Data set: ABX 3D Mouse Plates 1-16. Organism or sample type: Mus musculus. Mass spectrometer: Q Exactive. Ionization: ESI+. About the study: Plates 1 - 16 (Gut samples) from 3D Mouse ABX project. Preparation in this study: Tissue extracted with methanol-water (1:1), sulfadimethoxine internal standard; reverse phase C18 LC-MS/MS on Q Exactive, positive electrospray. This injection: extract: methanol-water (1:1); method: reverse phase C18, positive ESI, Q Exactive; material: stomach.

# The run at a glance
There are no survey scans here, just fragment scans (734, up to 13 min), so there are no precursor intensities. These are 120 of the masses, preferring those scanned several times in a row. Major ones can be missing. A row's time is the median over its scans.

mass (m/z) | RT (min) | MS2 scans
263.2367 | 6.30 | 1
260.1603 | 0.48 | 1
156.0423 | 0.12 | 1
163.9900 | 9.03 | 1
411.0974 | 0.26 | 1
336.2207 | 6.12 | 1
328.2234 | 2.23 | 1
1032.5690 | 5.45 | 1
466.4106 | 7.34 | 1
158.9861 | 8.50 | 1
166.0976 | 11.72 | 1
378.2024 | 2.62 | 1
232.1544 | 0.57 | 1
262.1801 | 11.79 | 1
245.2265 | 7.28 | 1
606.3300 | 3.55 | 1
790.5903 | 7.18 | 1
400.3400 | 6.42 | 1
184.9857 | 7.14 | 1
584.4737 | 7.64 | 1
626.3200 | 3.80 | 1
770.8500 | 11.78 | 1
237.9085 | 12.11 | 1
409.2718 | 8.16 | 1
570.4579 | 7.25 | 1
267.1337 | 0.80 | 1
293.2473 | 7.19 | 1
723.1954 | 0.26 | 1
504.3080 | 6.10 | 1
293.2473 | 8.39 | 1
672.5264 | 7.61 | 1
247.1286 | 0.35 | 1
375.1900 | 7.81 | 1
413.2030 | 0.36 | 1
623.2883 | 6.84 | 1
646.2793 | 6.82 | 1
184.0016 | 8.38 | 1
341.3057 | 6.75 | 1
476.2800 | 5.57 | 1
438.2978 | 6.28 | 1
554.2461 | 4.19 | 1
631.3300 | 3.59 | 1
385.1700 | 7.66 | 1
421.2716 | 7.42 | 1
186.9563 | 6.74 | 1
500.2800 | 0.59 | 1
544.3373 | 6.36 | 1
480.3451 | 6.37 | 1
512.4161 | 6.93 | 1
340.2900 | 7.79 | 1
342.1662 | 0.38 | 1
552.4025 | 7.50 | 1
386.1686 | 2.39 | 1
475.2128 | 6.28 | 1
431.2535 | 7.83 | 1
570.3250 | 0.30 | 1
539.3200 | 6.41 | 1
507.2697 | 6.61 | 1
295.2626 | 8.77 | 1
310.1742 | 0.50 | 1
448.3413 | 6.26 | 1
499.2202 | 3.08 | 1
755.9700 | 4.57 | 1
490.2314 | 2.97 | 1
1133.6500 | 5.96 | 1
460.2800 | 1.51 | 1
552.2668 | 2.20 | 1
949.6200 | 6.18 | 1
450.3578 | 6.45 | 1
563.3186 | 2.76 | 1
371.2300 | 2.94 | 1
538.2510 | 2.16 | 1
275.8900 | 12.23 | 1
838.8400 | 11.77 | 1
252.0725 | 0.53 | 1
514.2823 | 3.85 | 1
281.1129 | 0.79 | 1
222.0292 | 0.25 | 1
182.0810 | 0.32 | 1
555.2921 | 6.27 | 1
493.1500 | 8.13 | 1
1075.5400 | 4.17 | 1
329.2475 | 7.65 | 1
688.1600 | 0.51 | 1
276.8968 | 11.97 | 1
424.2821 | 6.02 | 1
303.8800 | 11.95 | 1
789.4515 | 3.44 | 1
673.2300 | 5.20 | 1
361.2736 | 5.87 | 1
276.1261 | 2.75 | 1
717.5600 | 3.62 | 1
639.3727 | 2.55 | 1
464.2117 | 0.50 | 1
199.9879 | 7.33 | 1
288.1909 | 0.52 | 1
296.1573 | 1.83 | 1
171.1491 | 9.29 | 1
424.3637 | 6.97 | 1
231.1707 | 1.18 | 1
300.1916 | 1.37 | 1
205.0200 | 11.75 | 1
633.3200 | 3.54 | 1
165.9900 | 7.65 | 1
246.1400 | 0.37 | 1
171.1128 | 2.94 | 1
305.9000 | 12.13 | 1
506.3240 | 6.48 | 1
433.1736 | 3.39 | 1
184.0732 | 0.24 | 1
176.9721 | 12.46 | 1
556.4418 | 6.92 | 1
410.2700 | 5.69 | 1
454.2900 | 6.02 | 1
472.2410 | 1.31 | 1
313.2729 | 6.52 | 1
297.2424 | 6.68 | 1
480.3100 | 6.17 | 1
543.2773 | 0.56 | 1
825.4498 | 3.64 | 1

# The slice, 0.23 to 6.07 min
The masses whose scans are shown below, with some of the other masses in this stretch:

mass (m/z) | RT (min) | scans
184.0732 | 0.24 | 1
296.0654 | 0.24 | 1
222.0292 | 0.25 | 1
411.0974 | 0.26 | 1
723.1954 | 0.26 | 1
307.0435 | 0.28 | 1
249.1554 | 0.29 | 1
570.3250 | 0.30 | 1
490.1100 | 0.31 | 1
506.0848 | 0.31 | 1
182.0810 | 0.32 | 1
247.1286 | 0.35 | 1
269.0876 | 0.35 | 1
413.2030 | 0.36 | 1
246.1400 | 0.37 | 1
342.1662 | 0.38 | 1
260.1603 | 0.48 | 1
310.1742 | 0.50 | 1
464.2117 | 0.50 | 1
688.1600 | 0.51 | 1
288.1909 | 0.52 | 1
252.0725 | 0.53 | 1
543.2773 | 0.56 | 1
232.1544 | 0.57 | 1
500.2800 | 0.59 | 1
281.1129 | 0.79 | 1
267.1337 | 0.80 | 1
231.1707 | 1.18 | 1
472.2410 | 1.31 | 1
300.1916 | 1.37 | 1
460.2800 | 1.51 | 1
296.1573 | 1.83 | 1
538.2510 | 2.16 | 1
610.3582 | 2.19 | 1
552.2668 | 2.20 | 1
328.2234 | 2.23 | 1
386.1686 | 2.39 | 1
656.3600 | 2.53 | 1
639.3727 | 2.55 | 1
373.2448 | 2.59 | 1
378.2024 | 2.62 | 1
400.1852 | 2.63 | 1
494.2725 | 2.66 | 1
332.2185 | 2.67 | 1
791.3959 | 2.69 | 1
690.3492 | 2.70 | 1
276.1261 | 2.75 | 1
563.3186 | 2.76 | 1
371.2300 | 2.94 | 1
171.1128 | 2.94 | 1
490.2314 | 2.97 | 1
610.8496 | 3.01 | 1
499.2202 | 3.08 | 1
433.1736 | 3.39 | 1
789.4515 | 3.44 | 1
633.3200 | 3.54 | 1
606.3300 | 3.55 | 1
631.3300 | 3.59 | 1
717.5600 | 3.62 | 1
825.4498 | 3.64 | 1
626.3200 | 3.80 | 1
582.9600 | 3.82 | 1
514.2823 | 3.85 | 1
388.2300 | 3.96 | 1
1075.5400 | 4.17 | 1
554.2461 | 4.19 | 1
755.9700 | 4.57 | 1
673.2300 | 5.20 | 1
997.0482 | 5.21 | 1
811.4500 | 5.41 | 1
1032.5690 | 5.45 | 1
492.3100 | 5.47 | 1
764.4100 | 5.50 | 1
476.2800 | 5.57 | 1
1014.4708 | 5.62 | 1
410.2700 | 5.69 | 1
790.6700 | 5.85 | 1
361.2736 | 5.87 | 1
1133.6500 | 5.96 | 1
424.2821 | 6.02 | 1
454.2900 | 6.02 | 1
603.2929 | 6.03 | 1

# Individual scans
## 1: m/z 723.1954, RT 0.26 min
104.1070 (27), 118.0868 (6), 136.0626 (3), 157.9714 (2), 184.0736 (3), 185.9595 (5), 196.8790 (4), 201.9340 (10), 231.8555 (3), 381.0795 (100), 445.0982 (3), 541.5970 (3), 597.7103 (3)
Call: By mass alone: 118.0868 C5H12NO2+, 104.1070 C5H14NO+. Possible markers: 104.1070 (choline). Formula: undetermined. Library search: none.

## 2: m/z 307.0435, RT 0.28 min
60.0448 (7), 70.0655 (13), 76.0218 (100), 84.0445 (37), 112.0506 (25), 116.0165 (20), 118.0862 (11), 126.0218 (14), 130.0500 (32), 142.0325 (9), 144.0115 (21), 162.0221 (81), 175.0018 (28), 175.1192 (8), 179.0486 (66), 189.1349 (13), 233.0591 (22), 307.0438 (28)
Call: The ion is C10H12KN4O5+. This ion alone may not settle the call.

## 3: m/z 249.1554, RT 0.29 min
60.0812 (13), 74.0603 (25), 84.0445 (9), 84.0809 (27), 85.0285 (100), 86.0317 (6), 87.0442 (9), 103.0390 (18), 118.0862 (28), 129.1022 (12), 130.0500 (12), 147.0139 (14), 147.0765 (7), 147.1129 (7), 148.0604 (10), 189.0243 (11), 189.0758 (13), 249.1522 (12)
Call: By mass alone: 147.1129 C6H15N2O2+, 147.0765 C5H11N2O3+, 130.0500 C5H8NO3+, 118.0862 C5H12NO2+, 84.0809 C5H10N+, 84.0445 C4H6NO+, 74.0603 C3H8NO+, 60.0812 C3H10N+. Possible markers: 84.0809 (lysine or pipecolate immonium). Tentative formulas, best first: C9H21N4O4+ 0.16. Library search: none.

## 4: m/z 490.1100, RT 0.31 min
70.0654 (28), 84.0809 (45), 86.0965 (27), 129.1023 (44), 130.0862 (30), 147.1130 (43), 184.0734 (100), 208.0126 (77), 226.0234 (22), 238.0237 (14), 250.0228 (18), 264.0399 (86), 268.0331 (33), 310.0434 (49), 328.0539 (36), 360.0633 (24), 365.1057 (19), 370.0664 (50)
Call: By mass alone: 147.1130 C6H15N2O2+, 129.1023 C6H13N2O+, 86.0965 C5H12N+, 84.0809 C5H10N+, 70.0654 C4H8N+. Possible markers: 84.0809 (lysine or pipecolate immonium), 70.0654 (proline immonium). Tentative formulas, best first: C22H24N3O6S2+ 0.13. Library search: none.

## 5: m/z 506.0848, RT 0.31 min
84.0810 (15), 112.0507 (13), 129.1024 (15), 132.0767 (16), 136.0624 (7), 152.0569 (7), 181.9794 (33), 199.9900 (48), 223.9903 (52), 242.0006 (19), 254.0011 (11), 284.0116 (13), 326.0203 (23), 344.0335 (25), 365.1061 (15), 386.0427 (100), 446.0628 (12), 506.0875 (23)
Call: Neutral losses: C2H4O2 to 446.0628, C6H10O5 to 344.0335, C6H12O6 to 326.0203, C12H20O10 to 181.9794. By mass alone: 129.1024 C6H13N2O+, 84.0810 C5H10N+. Formula: undetermined. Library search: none.

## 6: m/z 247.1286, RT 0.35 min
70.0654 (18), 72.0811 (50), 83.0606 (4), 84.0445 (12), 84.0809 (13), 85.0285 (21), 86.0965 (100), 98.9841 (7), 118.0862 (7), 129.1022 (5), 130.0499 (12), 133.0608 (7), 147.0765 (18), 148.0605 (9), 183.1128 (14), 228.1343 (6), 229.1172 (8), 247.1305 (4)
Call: Ion C10H19N2O5+, likely [M+H]+ of C10H18N2O5; structure open. Class: Carboxylic acids and derivatives.
Peak formulas, by exact mass: m/z 247.1305 C10H19N2O5+ (precursor); m/z 183.1128 C9H15N2O2+; m/z 148.0605 C5H10NO4+; m/z 147.0765 C5H11N2O3+; m/z 133.0608 C4H9N2O3+; m/z 130.0499 C5H8NO3+; m/z 129.1022 C6H13N2O+; m/z 118.0862 C5H12NO2+; m/z 86.0965 C5H12N+; m/z 85.0285 C4H5O2+; m/z 84.0809 C5H10N+; m/z 84.0445 C4H6NO+; m/z 72.0811 C4H10N+; m/z 70.0654 C4H8N+
Candidates for C10H18N2O5 [M+H]+, with the chance of each: Ile-Asp, CCC(C)C(N)C(=O)NC(CC(=O)O)C(=O)O 13%; Leu-Asp, CC(C)CC(N)C(=O)NC(CC(=O)O)C(=O)O 11%; Asp-Ile, CCC(C)C(NC(=O)C(N)CC(=O)O)C(=O)O 7%; none of these 69%

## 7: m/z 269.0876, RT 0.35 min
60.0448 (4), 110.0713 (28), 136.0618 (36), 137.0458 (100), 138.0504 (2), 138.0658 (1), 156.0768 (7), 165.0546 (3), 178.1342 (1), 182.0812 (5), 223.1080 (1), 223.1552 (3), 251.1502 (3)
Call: [M+H]+ of C10H12N4O5, probably Inosine, O=c1nc[nH]c2c1ncn2C1OC(CO)C(O)C1O. Class: Purine nucleosides.
Peak formulas, by exact mass: m/z 182.0812 C9H12NO3+; m/z 156.0768 C6H10N3O2+; m/z 137.0458 C5H5N4O+ (piece *n1cnc2c(=O)nc[nH]c21); m/z 110.0713 C5H8N3+
Candidates for C10H12N4O5 [M+H]+, with the chance of each: Inosine, O=c1nc[nH]c2c1ncn2C1OC(CO)C(O)C1O 88%; none of these 12%

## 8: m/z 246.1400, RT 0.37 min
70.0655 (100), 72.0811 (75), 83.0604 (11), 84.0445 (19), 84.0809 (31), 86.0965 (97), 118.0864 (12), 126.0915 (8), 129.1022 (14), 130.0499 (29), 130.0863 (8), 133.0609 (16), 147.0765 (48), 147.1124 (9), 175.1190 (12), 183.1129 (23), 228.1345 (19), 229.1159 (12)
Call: By mass alone: 83.0604 C4H7N2+. Formula: undetermined. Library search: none.

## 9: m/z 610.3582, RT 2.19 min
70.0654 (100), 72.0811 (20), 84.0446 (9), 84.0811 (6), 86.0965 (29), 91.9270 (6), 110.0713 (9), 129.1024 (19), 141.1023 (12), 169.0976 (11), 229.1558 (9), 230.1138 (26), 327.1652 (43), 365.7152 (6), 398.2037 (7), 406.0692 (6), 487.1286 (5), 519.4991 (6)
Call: By mass alone: 141.1023 C7H13N2O+, 129.1024 C6H13N2O+, 110.0713 C5H8N3+, 86.0965 C5H12N+, 84.0811 C5H10N+, 84.0446 C4H6NO+, 72.0811 C4H10N+, 70.0654 C4H8N+. Possible markers: 86.0965 (leucine or isoleucine immonium), 70.0654 (proline immonium). Formula: undetermined. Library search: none.

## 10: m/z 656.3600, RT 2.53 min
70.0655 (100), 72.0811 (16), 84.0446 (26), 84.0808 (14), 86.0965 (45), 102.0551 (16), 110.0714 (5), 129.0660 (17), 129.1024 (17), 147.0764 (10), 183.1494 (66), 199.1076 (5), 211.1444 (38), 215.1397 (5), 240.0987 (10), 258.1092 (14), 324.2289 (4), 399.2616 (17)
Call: By mass alone: 147.0764 C5H11N2O3+, 129.1024 C6H13N2O+, 129.0660 C5H9N2O2+, 110.0714 C5H8N3+, 102.0551 C4H8NO2+, 86.0965 C5H12N+, 84.0808 C5H10N+, 84.0446 C4H6NO+, 72.0811 C4H10N+, 70.0655 C4H8N+. Possible markers: 86.0965 (leucine or isoleucine immonium), 84.0446 (glutamate or glutamine fragment), 70.0655 (proline immonium). Formula: undetermined. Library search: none.

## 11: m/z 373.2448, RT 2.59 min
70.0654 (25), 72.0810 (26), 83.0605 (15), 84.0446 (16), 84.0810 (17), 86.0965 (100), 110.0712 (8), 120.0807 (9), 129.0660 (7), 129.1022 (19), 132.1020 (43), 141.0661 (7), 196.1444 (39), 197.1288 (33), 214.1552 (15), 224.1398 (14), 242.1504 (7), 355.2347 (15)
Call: Ion C17H33N4O5+, likely [M+H]+ of C17H32N4O5; structure open.
Peak formulas, by exact mass: m/z 355.2347 C17H31N4O4+; m/z 242.1504 C11H20N3O3+; m/z 224.1398 C11H18N3O2+; m/z 214.1552 C10H20N3O2+; m/z 197.1288 C10H17N2O2+; m/z 196.1444 C10H18N3O+; m/z 141.0661 C6H9N2O2+; m/z 132.1020 C6H14NO2+; m/z 129.1022 C6H13N2O+; m/z 129.0660 C5H9N2O2+; m/z 120.0807 C8H10N+; m/z 110.0712 C5H8N3+; m/z 86.0965 C5H12N+; m/z 84.0810 C5H10N+; m/z 84.0446 C4H6NO+; m/z 83.0605 C4H7N2+; m/z 72.0810 C4H10N+; m/z 70.0654 C4H8N+
Candidates for C17H32N4O5 [M+H]+, with the chance of each: Gln-Ile-Leu, CCC(C)C(NC(=O)C(N)CCC(N)=O)C(=O)NC(CC(C)C)C(=O)O 8%; Gln-Leu-Ile, CCC(C)C(NC(=O)C(CC(C)C)NC(=O)C(N)CCC(N)=O)C(=O)O 5%; Gln-Leu-Leu, CC(C)CC(NC(=O)C(CC(C)C)NC(=O)C(N)CCC(N)=O)C(=O)O 5%; none of these 82%

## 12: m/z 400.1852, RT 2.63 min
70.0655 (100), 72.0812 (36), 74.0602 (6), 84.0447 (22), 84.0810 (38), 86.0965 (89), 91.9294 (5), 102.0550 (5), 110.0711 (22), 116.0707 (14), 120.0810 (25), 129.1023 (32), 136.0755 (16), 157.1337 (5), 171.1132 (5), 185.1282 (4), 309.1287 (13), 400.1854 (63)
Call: Best ion formula, uncertain: C19H27N3NaO5+. This scan alone may not settle the call.
Peak formulas, by exact mass: m/z 400.1854 C19H27N3NaO5+ (precursor); m/z 309.1287 C12H20N3NaO5+•; m/z 185.1282 C9H17N2O2+; m/z 171.1132 C8H15N2O2+; m/z 157.1337 C8H17N2O+; m/z 136.0755 C8H10NO+; m/z 129.1023 C6H13N2O+; m/z 120.0810 C8H10N+; m/z 116.0707 C5H10NO2+; m/z 110.0711 C5H8N3+; m/z 102.0550 C4H8NO2+; m/z 86.0965 C5H12N+; m/z 84.0810 C5H10N+; m/z 84.0447 C4H6NO+; m/z 74.0602 C3H8NO+; m/z 72.0812 C4H10N+; m/z 70.0655 C4H8N+

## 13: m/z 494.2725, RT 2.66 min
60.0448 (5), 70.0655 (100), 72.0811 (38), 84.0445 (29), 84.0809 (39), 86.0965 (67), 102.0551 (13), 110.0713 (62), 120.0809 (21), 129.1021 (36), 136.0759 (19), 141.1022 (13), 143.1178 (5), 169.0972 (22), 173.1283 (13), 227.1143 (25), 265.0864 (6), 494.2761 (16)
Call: Ion C22H36N7O6+, likely [M+H]+ of C22H35N7O6; structure open. Class: Polypeptides. This scan alone may not settle the call.
Peak formulas, by exact mass: m/z 494.2761 C22H36N7O6+ (precursor); m/z 265.0864 C17H13O3+; m/z 227.1143 C9H15N4O3+; m/z 173.1283 C8H17N2O2+; m/z 169.0972 C8H13N2O2+; m/z 143.1178 C7H15N2O+; m/z 141.1022 C7H13N2O+; m/z 136.0759 C8H10NO+; m/z 129.1021 C6H13N2O+; m/z 120.0809 C8H10N+; m/z 110.0713 C5H8N3+; m/z 102.0551 C4H8NO2+; m/z 86.0965 C5H12N+; m/z 84.0809 C5H10N+; m/z 84.0445 C4H6NO+; m/z 72.0811 C4H10N+; m/z 70.0655 C4H8N+; m/z 60.0448 C2H6NO+

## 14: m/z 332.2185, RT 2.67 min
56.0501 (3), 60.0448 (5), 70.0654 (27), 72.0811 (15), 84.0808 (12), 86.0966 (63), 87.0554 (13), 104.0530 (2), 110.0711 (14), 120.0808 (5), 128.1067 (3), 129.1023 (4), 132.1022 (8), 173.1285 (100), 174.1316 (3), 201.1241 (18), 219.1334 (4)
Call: Ion C15H30N3O5+, likely [M+H]+ of C15H29N3O5; structure open.
Peak formulas, by exact mass: m/z 201.1241 C9H17N2O3+; m/z 173.1285 C8H17N2O2+; m/z 132.1022 C6H14NO2+; m/z 120.0808 C8H10N+; m/z 110.0711 C5H8N3+; m/z 87.0554 C3H7N2O+; m/z 86.0966 C5H12N+; m/z 84.0808 C5H10N+; m/z 72.0811 C4H10N+; m/z 70.0654 C4H8N+; m/z 60.0448 C2H6NO+
Candidates for C15H29N3O5 [M+H]+, with the chance of each: Ser-Ile-Ile, CCC(C)C(NC(=O)C(NC(=O)C(N)CO)C(C)CC)C(=O)O 6%; Ser-Leu-Leu, CC(C)CC(NC(=O)C(CC(C)C)NC(=O)C(N)CO)C(=O)O 5%; Ser-Leu-Ile, CCC(C)C(NC(=O)C(CC(C)C)NC(=O)C(N)CO)C(=O)O 4%; none of these 85%

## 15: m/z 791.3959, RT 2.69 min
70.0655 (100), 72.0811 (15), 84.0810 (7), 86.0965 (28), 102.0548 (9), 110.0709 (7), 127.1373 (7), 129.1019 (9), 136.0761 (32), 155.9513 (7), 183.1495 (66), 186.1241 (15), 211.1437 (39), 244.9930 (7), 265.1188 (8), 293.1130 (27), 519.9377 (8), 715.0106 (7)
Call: Ion C36H55N8O12+, likely [M+H]+ of C36H54N8O12; structure open. Class: Polypeptides.
Peak formulas, by exact mass: m/z 293.1130 C14H17N2O5+; m/z 244.9930 C8H5O9+; m/z 211.1437 C11H19N2O2+; m/z 186.1241 C8H16N3O2+; m/z 183.1495 C10H19N2O+; m/z 136.0761 C8H10NO+; m/z 129.1019 C6H13N2O+; m/z 110.0709 C5H8N3+; m/z 102.0548 C4H8NO2+; m/z 86.0965 C5H12N+; m/z 84.0810 C5H10N+; m/z 72.0811 C4H10N+; m/z 70.0655 C4H8N+

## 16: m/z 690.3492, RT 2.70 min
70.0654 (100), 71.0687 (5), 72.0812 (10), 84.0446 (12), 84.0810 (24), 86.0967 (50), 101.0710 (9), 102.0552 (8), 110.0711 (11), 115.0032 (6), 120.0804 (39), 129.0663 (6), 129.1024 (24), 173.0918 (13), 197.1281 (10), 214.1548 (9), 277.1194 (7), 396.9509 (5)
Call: Ion C29H52N7O10S+, likely [M+H]+ of C29H51N7O10S; structure open. This scan alone may not settle the call.
Peak formulas, by exact mass: m/z 214.1548 C10H20N3O2+; m/z 197.1281 C10H17N2O2+; m/z 173.0918 C7H13N2O3+; m/z 129.1024 C6H13N2O+; m/z 129.0663 C5H9N2O2+; m/z 120.0804 C8H10N+; m/z 115.0032 C4H3O4+; m/z 110.0711 C5H8N3+; m/z 102.0552 C4H8NO2+; m/z 101.0710 C4H9N2O+; m/z 86.0967 C5H12N+; m/z 84.0810 C5H10N+; m/z 84.0446 C4H6NO+; m/z 72.0812 C4H10N+; m/z 70.0654 C4H8N+

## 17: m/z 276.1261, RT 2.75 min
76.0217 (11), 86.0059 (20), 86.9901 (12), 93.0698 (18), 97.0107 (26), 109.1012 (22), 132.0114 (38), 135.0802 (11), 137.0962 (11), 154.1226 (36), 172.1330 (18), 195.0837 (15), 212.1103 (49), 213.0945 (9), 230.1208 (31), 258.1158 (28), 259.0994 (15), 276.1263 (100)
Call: [M+H]+ of C12H21NO4S; best candidate, uncertain: 2-(7-carboxyheptyl)-1,3-thiazolidine-4-carboxylic acid, O=C(O)CCCCCCCC1NC(C(=O)O)CS1. Class: Carboxylic acids and derivatives.
Peak formulas, by exact mass: m/z 276.1263 C12H22NO4S+ (precursor); m/z 259.0994 C12H19O4S+; m/z 258.1158 C12H20NO3S+; m/z 230.1208 C11H20NO2S+; m/z 213.0945 C11H17O2S+; m/z 212.1103 C11H18NOS+; m/z 195.0837 C11H15OS+; m/z 172.1330 C9H18NO2+; m/z 154.1226 C9H16NO+; m/z 137.0962 C9H13O+; m/z 135.0802 C9H11O+; m/z 132.0114 C4H6NO2S+; m/z 109.1012 C8H13+; m/z 97.0107 C5H5S+; m/z 93.0698 C7H9+; m/z 86.9901 C3H3OS+; m/z 86.0059 C3H4NS+; m/z 76.0217 C2H6NS+
Candidates for C12H21NO4S [M+H]+, with the chance of each: 2-(7-carboxyheptyl)-1,3-thiazolidine-4-carboxylic acid, O=C(O)CCCCCCCC1NC(C(=O)O)CS1 68%; none of these 32%

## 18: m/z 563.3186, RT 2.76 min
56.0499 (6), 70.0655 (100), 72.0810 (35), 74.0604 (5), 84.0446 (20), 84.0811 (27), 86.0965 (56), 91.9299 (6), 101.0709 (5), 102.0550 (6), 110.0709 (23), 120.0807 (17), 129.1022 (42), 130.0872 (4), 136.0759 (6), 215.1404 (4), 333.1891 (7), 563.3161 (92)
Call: Best ion formula, uncertain: C25H44N6NaO7+. This ion alone may not settle the call.
Peak formulas, by exact mass: m/z 563.3161 C25H44N6NaO7+ (precursor); m/z 215.1404 C13H20NaO+; m/z 136.0759 C8H10NO+; m/z 130.0872 C6H12NO2+; m/z 129.1022 C6H13N2O+; m/z 120.0807 C8H10N+; m/z 110.0709 C5H8N3+; m/z 102.0550 C4H8NO2+; m/z 101.0709 C4H9N2O+; m/z 86.0965 C5H12N+; m/z 84.0811 C5H10N+; m/z 84.0446 C4H6NO+; m/z 74.0604 C3H8NO+; m/z 72.0810 C4H10N+; m/z 70.0655 C4H8N+; m/z 56.0499 C3H6N+

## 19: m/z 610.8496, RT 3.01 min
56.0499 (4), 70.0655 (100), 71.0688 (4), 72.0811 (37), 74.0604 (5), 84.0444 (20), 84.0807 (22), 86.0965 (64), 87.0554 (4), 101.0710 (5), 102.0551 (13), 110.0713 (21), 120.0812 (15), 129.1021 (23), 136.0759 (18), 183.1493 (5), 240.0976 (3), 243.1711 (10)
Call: By mass alone: 136.0759 C8H10NO+, 120.0812 C8H10N+, 110.0713 C5H8N3+, 102.0551 C4H8NO2+, 86.0965 C5H12N+, 84.0807 C5H10N+, 84.0444 C4H6NO+, 74.0604 C3H8NO+, 72.0811 C4H10N+, 70.0655 C4H8N+. Possible markers: 136.0759 (tyrosine immonium), 110.0713 (histidine immonium), 86.0965 (leucine or isoleucine immonium). Formula: undetermined. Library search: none.

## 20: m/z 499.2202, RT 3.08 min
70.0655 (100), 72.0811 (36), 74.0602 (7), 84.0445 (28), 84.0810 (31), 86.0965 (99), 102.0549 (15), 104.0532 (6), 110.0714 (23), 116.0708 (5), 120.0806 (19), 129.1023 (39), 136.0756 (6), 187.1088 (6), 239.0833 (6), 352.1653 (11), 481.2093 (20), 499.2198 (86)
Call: Neutral losses: H2O to 481.2093. By mass alone: 129.1023 C6H13N2O+, 120.0806 C8H10N+, 116.0708 C5H10NO2+, 110.0714 C5H8N3+, 102.0549 C4H8NO2+, 86.0965 C5H12N+, 84.0810 C5H10N+, 84.0445 C4H6NO+, 74.0602 C3H8NO+, 72.0811 C4H10N+, 70.0655 C4H8N+. Possible markers: 120.0806 (phenylalanine immonium), 110.0714 (histidine immonium), 86.0965 (leucine or isoleucine immonium). Formula: undetermined. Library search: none.

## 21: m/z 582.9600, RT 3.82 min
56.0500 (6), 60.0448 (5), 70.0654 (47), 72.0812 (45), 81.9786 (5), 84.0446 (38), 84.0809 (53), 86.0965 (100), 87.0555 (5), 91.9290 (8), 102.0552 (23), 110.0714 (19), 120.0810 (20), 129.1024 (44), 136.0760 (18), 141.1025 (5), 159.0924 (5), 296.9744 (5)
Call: By mass alone: 136.0760 C8H10NO+, 129.1024 C6H13N2O+, 120.0810 C8H10N+, 110.0714 C5H8N3+, 102.0552 C4H8NO2+, 86.0965 C5H12N+, 84.0809 C5H10N+, 84.0446 C4H6NO+, 72.0812 C4H10N+, 70.0654 C4H8N+, 56.0500 C3H6N+. Possible markers: 136.0760 (tyrosine immonium), 120.0810 (phenylalanine immonium), 110.0714 (histidine immonium). Formula: undetermined. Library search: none.

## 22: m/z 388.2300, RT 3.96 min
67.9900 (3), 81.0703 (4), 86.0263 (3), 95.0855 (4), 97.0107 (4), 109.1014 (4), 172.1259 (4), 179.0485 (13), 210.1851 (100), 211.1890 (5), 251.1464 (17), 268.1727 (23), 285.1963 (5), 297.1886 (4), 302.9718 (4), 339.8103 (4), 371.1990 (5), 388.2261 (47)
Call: Tentative formulas, best first: C23H34NO2S+ 0.83. The first would be C23H33NO2S as [M+H]+. Assuming C23H34NO2S+: assigned ions: 268.1727 C15H26NOS+, 251.1464 C15H23OS+, 210.1851 C13H24NO+, 179.0485 C13H7O+, 109.1014 C8H13+, 81.0703 C6H9+. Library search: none.

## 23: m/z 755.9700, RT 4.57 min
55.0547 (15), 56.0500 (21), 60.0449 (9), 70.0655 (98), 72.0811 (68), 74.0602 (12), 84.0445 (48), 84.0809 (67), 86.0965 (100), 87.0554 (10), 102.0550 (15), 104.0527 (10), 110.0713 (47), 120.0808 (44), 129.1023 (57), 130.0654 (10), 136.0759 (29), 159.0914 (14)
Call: By mass alone: 159.0914 C10H11N2+, 136.0759 C8H10NO+, 130.0654 C9H8N+, 129.1023 C6H13N2O+, 120.0808 C8H10N+, 110.0713 C5H8N3+, 102.0550 C4H8NO2+, 87.0554 C3H7N2O+, 86.0965 C5H12N+, 84.0809 C5H10N+, 84.0445 C4H6NO+, 74.0602 C3H8NO+, 72.0811 C4H10N+, 70.0655 C4H8N+, 60.0449 C2H6NO+, 56.0500 C3H6N+, 55.0547 C4H7+. Possible markers: 136.0759 (tyrosine immonium), 120.0808 (phenylalanine immonium), 110.0713 (histidine immonium). Formula: undetermined. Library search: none.

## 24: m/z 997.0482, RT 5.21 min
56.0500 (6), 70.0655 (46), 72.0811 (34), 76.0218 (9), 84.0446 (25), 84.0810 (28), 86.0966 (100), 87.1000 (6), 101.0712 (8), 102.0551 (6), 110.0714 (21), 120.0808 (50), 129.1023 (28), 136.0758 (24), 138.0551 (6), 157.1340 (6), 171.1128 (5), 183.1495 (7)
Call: By mass alone: 157.1340 C8H17N2O+, 138.0551 C7H8NO2+, 136.0758 C8H10NO+, 129.1023 C6H13N2O+, 120.0808 C8H10N+, 110.0714 C5H8N3+, 102.0551 C4H8NO2+, 101.0712 C4H9N2O+, 86.0966 C5H12N+, 84.0810 C5H10N+, 84.0446 C4H6NO+, 72.0811 C4H10N+, 70.0655 C4H8N+, 56.0500 C3H6N+. Possible markers: 136.0758 (tyrosine immonium), 120.0808 (phenylalanine immonium), 110.0714 (histidine immonium). Formula: undetermined. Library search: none.

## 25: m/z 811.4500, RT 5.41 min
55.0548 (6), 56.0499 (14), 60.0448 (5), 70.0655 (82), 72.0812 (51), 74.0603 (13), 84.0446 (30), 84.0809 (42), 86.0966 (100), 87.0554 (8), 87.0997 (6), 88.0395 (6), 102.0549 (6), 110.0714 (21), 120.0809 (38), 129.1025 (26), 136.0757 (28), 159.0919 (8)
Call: By mass alone: 159.0919 C10H11N2+, 136.0757 C8H10NO+, 129.1025 C6H13N2O+, 120.0809 C8H10N+, 110.0714 C5H8N3+, 102.0549 C4H8NO2+, 88.0395 C3H6NO2+, 87.0554 C3H7N2O+, 86.0966 C5H12N+, 84.0809 C5H10N+, 84.0446 C4H6NO+, 74.0603 C3H8NO+, 72.0812 C4H10N+, 70.0655 C4H8N+, 56.0499 C3H6N+, 55.0548 C4H7+. Possible markers: 136.0757 (tyrosine immonium), 120.0809 (phenylalanine immonium), 110.0714 (histidine immonium). Formula: undetermined. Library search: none.

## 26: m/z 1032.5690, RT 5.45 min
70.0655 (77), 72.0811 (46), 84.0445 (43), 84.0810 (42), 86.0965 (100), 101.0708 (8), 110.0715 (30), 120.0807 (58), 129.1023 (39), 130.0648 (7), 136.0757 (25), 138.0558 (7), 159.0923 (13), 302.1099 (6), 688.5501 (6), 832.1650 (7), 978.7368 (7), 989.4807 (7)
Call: Best ion formula, uncertain: C54H86N3O12S2+. This ion alone may not settle the call.
Peak formulas, by exact mass: m/z 159.0923 C10H11N2+; m/z 138.0558 C7H8NO2+; m/z 136.0757 C8H10NO+; m/z 130.0648 C9H8N+; m/z 129.1023 C6H13N2O+; m/z 120.0807 C8H10N+; m/z 110.0715 C5H8N3+; m/z 101.0708 C4H9N2O+; m/z 86.0965 C5H12N+; m/z 84.0810 C5H10N+; m/z 84.0445 C4H6NO+; m/z 72.0811 C4H10N+; m/z 70.0655 C4H8N+

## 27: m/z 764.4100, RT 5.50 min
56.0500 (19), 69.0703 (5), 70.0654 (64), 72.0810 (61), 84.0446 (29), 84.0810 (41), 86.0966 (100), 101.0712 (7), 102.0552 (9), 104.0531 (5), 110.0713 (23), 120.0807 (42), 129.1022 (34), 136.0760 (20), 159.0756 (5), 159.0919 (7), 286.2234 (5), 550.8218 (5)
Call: By mass alone: 159.0919 C10H11N2+, 136.0760 C8H10NO+, 120.0807 C8H10N+, 110.0713 C5H8N3+, 102.0552 C4H8NO2+, 101.0712 C4H9N2O+, 86.0966 C5H12N+, 84.0810 C5H10N+, 84.0446 C4H6NO+, 72.0810 C4H10N+, 70.0654 C4H8N+, 69.0703 C5H9+, 56.0500 C3H6N+. Possible markers: 136.0760 (tyrosine immonium), 120.0807 (phenylalanine immonium), 110.0713 (histidine immonium). Formula: undetermined. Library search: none.

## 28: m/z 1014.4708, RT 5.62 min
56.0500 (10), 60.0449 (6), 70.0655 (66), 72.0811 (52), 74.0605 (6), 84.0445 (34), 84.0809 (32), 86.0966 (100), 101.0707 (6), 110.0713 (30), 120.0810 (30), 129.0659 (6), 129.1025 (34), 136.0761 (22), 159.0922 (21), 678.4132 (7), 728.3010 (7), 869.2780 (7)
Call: By mass alone: 159.0922 C10H11N2+, 136.0761 C8H10NO+, 129.1025 C6H13N2O+, 129.0659 C5H9N2O2+, 120.0810 C8H10N+, 110.0713 C5H8N3+, 101.0707 C4H9N2O+, 86.0966 C5H12N+, 84.0809 C5H10N+, 84.0445 C4H6NO+, 74.0605 C3H8NO+, 72.0811 C4H10N+, 70.0655 C4H8N+, 60.0449 C2H6NO+, 56.0500 C3H6N+. Possible markers: 159.0922 (tryptophan immonium), 136.0761 (tyrosine immonium), 120.0810 (phenylalanine immonium). Formula: undetermined. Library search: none.

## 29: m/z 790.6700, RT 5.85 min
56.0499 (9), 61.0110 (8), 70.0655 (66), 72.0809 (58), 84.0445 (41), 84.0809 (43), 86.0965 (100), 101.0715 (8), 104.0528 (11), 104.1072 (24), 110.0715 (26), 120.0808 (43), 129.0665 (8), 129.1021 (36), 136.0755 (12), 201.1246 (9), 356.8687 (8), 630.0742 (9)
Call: By mass alone: 120.0808 C8H10N+, 104.1072 C5H14NO+, 101.0715 C4H9N2O+, 86.0965 C5H12N+, 84.0809 C5H10N+, 84.0445 C4H6NO+, 72.0809 C4H10N+, 70.0655 C4H8N+, 56.0499 C3H6N+. Possible markers: 120.0808 (phenylalanine immonium), 104.1072 (choline), 86.0965 (leucine or isoleucine immonium). Formula: undetermined. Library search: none.

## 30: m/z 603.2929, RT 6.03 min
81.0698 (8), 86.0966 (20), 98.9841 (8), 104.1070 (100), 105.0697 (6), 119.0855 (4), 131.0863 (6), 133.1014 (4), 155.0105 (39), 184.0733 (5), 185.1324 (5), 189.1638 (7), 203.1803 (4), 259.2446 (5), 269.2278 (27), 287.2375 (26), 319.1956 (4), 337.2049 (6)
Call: By mass alone: 131.0863 C10H11+, 105.0697 C8H9+, 104.1070 C5H14NO+, 86.0966 C5H12N+, 81.0698 C6H9+. Possible markers: 104.1070 (choline). Formula: undetermined. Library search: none.

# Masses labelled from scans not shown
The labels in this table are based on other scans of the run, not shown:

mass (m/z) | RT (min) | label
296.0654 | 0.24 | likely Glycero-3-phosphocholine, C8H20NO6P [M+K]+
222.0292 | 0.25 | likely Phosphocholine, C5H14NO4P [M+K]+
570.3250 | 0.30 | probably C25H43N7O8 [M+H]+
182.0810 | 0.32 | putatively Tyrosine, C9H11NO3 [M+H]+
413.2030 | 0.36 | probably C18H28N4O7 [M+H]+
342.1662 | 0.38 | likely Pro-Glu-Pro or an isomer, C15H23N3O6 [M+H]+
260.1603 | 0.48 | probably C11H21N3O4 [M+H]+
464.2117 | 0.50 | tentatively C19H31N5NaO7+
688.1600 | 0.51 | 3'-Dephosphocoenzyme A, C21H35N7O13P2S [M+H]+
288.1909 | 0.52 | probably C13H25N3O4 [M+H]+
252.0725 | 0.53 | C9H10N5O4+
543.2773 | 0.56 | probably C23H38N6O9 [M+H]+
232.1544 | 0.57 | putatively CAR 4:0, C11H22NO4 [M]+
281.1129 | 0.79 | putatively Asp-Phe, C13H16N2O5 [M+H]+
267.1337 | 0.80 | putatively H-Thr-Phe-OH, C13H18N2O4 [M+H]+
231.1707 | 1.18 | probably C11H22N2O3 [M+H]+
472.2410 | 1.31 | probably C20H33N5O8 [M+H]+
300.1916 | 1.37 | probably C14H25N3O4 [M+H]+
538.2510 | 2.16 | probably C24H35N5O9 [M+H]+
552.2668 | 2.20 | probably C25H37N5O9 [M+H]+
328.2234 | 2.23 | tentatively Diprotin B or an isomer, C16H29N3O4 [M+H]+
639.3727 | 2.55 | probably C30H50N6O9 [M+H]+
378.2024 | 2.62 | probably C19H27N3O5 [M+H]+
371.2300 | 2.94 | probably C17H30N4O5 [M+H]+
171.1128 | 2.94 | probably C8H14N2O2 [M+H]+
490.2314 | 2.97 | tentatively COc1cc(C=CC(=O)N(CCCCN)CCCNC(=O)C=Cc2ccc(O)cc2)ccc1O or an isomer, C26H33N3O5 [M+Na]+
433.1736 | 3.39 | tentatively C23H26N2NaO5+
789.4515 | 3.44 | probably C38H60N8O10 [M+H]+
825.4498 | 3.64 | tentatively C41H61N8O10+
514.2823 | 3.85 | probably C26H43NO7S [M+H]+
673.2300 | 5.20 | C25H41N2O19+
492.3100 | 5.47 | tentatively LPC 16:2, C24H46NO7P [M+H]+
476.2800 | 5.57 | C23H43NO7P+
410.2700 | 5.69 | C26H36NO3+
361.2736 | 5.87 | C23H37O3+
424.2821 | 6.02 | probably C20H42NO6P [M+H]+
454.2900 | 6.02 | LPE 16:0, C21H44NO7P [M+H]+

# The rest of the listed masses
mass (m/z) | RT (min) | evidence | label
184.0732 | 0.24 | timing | probably [M+H]+ of the molecule that gives 222.0292 (likely Phosphocholine)
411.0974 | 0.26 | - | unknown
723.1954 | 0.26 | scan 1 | unknown
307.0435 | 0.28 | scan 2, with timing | probably [M+K]+ of the molecule that gives 269.0876 (likely Inosine)
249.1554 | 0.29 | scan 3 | unknown
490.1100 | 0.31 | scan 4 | unknown
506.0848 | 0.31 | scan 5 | unknown
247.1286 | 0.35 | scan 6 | probably C10H18N2O5 [M+H]+
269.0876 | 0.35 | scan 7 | likely Inosine, C10H12N4O5 [M+H]+
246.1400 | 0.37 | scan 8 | unknown
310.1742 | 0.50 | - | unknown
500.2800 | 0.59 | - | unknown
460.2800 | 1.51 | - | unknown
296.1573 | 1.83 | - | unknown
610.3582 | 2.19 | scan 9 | unknown
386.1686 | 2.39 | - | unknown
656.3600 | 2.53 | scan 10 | unknown
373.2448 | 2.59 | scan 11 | probably C17H32N4O5 [M+H]+
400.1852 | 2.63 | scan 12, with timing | probably [M+Na]+ of the molecule that gives 378.2024 (C19H27N3O5)
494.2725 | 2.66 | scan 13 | probably C22H35N7O6 [M+H]+
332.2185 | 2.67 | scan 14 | probably C15H29N3O5 [M+H]+
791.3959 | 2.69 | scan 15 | probably C36H54N8O12 [M+H]+
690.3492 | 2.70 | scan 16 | probably C29H51N7O10S [M+H]+
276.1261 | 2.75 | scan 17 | tentatively 2-(7-carboxyheptyl)-1,3-thiazolidine-4-carboxylic acid, C12H21NO4S [M+H]+
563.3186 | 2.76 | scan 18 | tentatively C25H44N6NaO7+
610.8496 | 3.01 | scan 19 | unknown
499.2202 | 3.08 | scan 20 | unknown
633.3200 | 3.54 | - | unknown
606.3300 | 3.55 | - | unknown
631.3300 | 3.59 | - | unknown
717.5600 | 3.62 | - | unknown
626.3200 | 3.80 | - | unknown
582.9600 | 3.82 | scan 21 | unknown
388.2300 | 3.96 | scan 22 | unknown
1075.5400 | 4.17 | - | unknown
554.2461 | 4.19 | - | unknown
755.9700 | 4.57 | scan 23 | unknown
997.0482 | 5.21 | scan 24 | unknown
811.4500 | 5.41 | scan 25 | unknown
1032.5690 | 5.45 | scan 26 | tentatively C54H86N3O12S2+
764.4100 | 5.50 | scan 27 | unknown
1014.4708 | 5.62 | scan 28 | unknown
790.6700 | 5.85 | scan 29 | unknown
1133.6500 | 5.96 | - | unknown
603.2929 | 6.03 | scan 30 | unknown

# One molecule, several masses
- At 0.25 min, 2 masses probably come from one molecule, likely Phosphocholine (C5H14NO4P): 222.0292 [M+K]+ and 184.0732 [M+H]+.
- At 0.35 min, 2 masses probably come from one molecule, likely Inosine (C10H12N4O5): 269.0876 [M+H]+ and 307.0435 [M+K]+.
- At 2.62 min, 2 masses probably come from one molecule, C19H27N3O5: 378.2024 [M+H]+ and 400.1852 [M+Na]+.